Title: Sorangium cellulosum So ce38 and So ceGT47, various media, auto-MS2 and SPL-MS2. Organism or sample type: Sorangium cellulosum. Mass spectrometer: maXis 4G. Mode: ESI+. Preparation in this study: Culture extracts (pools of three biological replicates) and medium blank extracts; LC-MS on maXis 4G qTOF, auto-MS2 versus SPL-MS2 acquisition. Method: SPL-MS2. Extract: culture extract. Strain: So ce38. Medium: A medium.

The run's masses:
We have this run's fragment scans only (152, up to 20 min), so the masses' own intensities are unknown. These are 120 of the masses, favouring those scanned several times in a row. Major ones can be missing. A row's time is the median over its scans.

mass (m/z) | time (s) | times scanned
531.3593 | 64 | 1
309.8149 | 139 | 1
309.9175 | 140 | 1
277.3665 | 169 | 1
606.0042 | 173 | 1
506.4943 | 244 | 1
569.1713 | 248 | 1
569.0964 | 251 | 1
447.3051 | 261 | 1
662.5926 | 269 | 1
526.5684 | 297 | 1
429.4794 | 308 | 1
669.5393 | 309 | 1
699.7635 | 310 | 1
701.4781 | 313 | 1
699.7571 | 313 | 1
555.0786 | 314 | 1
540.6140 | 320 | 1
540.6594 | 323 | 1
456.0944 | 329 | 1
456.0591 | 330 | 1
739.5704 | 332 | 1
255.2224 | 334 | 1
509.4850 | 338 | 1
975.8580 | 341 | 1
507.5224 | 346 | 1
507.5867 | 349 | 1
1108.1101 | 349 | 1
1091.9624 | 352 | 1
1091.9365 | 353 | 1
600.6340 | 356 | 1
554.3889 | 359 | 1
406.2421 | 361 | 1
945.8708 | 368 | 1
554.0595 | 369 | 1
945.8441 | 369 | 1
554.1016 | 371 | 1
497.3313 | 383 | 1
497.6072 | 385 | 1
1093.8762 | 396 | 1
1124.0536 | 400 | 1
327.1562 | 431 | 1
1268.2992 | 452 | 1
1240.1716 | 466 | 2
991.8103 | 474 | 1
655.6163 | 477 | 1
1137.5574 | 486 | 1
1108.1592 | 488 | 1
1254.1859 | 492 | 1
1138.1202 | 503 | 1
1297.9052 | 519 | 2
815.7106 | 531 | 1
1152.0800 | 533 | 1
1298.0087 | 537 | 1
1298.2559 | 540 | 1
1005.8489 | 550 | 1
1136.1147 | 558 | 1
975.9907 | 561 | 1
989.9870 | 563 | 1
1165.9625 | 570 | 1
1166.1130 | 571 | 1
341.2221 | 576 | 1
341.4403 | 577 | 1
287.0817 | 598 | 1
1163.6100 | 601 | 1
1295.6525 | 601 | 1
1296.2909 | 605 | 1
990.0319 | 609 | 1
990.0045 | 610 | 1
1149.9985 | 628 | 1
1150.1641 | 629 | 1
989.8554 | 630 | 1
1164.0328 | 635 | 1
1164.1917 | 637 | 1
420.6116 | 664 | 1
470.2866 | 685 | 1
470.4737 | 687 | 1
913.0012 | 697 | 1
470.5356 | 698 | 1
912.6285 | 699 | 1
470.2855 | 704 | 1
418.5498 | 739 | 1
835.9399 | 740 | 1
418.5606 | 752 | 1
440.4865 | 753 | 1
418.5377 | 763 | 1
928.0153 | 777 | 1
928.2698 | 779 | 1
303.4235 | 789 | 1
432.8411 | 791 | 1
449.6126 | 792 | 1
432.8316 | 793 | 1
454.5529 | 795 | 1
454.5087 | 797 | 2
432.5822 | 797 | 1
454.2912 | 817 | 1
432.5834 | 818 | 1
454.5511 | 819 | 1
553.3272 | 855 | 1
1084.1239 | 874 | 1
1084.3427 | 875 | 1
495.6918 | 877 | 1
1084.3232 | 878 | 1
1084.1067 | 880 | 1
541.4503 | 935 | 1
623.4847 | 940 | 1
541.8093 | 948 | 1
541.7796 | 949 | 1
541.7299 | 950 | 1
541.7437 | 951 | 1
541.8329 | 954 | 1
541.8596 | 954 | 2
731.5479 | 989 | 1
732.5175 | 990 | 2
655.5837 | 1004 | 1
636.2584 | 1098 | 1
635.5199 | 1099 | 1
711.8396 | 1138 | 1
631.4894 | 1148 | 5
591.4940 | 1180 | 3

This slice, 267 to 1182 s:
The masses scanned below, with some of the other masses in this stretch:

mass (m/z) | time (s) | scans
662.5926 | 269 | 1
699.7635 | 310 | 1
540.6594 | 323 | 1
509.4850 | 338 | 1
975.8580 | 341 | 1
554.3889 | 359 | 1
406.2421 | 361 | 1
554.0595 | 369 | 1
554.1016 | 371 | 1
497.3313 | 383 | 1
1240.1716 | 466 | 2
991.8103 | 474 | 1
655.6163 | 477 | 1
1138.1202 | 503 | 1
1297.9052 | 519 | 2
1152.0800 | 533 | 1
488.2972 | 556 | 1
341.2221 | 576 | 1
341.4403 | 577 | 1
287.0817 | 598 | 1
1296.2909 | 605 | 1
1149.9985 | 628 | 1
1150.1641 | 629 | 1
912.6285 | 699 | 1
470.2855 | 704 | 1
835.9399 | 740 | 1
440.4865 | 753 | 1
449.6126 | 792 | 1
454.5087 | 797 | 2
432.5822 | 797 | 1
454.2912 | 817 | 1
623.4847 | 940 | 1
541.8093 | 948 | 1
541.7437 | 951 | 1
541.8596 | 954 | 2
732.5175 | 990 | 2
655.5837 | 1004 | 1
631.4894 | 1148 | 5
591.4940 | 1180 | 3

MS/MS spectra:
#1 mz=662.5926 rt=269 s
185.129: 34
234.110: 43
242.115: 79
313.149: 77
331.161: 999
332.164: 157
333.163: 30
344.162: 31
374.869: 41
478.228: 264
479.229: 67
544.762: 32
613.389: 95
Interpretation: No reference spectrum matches. Candidate ion formulas, none certain: C38H80NO7+ 0.16.

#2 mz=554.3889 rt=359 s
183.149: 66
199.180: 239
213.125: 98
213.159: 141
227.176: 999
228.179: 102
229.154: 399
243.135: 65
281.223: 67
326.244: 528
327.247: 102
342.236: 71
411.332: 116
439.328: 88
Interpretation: Ion C28H52N5O6+, likely [M+H]+ of C28H51N5O6; structure open.
Assigned peaks:
  183.149: C10H19N2O+
  199.180: C11H23N2O+
  213.125: C10H17N2O3+
  213.159: C11H21N2O2+
  227.176: C12H23N2O2+
  229.154: C11H21N2O3+
  243.135: C11H19N2O4+
  281.223: C16H29N2O2+
  326.244: C17H32N3O3+
  411.332: C22H43N4O3+
  439.328: C23H43N4O4+

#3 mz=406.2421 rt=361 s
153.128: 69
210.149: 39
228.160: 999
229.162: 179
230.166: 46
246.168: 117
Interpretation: Ion C19H36NO8+, likely [M+H]+ of C19H35NO8; structure open.
Assigned peaks:
  153.128: C10H17O+
  228.160: C12H22NO3+
  246.168: C12H24NO4+

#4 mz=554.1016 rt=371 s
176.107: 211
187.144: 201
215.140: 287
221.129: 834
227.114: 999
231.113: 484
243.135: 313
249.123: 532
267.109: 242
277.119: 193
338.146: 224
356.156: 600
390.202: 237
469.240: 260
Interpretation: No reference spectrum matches. No formula scored well.

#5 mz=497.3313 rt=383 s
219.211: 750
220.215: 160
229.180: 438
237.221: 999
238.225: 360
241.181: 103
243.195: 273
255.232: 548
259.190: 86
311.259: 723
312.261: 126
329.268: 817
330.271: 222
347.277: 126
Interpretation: Best ion formula, uncertain: C24H49O10+.
Assigned peaks:
  219.211: C16H27+
  229.180: C13H25O3+
  237.221: C16H29O+
  241.181: C14H25O3+
  243.195: C14H27O3+
  255.232: C16H31O2+
  259.190: C14H27O4+
  329.268: C19H37O4+
  347.277: C19H39O5+

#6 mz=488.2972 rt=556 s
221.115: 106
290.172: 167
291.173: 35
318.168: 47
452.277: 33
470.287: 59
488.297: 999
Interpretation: Ion C26H43NNaO6+, likely [M+Na]+ of C26H43NO6; structure open.
Assigned peaks:
  221.115: C11H18NaO3+
  290.172: C15H25NNaO3+
  470.287: C26H41NNaO5+
  488.297: precursor
Structure candidates for C26H43NO6 [M+Na]+, most likely first:
  CCC=C(OC)C(=O)NC(C)C=C(C)C=C(C)C(O)C(O)CC(C)C1OC(=O)C(C)CC1C (in silico) 7%
  CCC(C=CC(N)=O)=CCCC(C)(O)CC(C)C1CC(=O)C(C)C2(CC(O)C(C)C(C)O2)O1 (in silico) 3%
  other 90%

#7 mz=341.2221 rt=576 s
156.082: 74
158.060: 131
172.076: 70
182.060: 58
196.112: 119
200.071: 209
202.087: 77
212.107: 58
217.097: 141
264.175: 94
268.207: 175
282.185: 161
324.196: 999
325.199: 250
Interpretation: Likely calcium adduct ion: CaC17H35NO3+.

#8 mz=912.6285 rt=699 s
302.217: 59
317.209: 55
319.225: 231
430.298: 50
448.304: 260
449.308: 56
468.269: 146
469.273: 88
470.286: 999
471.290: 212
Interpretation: Best ion formula, uncertain: C52H86N3O10+. This ion alone may not settle the call.

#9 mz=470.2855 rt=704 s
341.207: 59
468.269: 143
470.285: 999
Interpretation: Best ion formula, uncertain: C21H45NO8P+. This ion alone may not settle the call.

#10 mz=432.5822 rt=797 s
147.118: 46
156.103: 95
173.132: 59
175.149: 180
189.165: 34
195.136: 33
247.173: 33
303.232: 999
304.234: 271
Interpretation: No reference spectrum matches. No formula scored well. Small ions: 173.132 C13H17+, 156.103 C8H14NO2+.

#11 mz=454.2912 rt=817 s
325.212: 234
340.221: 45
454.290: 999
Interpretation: Likely Pellasoren A, CCC=C(OC)C(=O)NC(C)C=C(C)C=C(C)C=CCC(C)C1OC(=O)C(C)CC1C or a close isomer (C26H41NO4, [M+Na]+). This scan alone may not settle the call.
Assigned peaks:
  325.212: C20H30NaO2+
  454.290: precursor
Structure candidates for C26H41NO4 [M+Na]+, most likely first:
  Pellasoren A, CCC=C(OC)C(=O)NC(C)C=C(C)C=C(C)C=CCC(C)C1OC(=O)C(C)CC1C 27%
  CC(=O)C1CCC2C3CCC4CC(O)C(N5CCOC(C)C5)CC4(C)C3C(=O)CC12C 8%
  other 65%

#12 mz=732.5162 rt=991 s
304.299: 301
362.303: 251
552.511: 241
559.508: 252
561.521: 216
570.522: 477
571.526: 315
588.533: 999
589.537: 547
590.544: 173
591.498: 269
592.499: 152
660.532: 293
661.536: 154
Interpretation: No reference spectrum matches. Candidate ion formulas, none certain: C39H75NO9P+ 0.51. The first would be C39H74NO9P as [M+H]+. Under C39H75NO9P+: peaks explained: 660.532 C37H75NO6P+, 591.498 C37H67O5+, 589.537 C35H73O6+, 588.533 C38H70NO3+, 571.526 C35H71O5+, 570.522 C38H68NO2+, 561.521 C37H69O3+, 559.508 C37H67O3+, 552.511 C38H66NO+, 362.303 C23H40NO2+, 304.299 C21H38N+. Precursor loses C2H8NO4P to 591.498.

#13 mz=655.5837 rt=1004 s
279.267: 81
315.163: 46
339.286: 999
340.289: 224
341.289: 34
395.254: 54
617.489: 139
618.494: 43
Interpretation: Best ion formula, uncertain: C38H80NaO6+. This scan alone may not settle the call.
Assigned peaks:
  339.286: C19H40NaO3+

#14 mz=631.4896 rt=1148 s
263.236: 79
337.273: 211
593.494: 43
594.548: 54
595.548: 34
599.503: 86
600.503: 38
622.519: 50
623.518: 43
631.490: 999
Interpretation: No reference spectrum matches. Candidate ion formulas, none certain: C39H67O6+ 0.17.

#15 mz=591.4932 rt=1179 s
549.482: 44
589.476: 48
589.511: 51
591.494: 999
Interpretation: Best ion formula, uncertain: C35H68NaO5+.

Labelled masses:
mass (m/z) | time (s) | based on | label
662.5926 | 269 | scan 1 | not assigned
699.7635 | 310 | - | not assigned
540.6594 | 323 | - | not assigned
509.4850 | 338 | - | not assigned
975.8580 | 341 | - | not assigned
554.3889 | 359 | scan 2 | probably C28H51N5O6 [M+H]+
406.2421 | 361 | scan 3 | probably C19H35NO8 [M+H]+
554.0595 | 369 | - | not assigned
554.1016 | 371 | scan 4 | not assigned
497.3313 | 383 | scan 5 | tentatively C24H49O10+
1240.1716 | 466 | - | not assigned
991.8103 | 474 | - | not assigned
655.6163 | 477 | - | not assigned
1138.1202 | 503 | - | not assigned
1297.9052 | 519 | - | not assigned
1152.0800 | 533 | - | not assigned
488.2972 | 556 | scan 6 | probably C26H43NO6 [M+Na]+
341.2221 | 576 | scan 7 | probably a calcium adduct ion
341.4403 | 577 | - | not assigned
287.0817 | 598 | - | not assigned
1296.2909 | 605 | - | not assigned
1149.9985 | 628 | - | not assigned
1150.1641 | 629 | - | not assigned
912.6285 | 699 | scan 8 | tentatively C52H86N3O10+
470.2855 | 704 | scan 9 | tentatively C21H45NO8P+
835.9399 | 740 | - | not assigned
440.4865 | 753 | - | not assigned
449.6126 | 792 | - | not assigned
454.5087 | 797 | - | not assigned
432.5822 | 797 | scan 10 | not assigned
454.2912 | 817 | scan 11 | likely Pellasoren A or an isomer, C26H41NO4 [M+Na]+
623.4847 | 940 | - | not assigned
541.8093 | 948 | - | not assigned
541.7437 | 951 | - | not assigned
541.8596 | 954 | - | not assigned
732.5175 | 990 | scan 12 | not assigned
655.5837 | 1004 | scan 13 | tentatively C38H80NaO6+
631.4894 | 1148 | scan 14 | not assigned
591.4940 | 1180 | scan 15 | tentatively C35H68NaO5+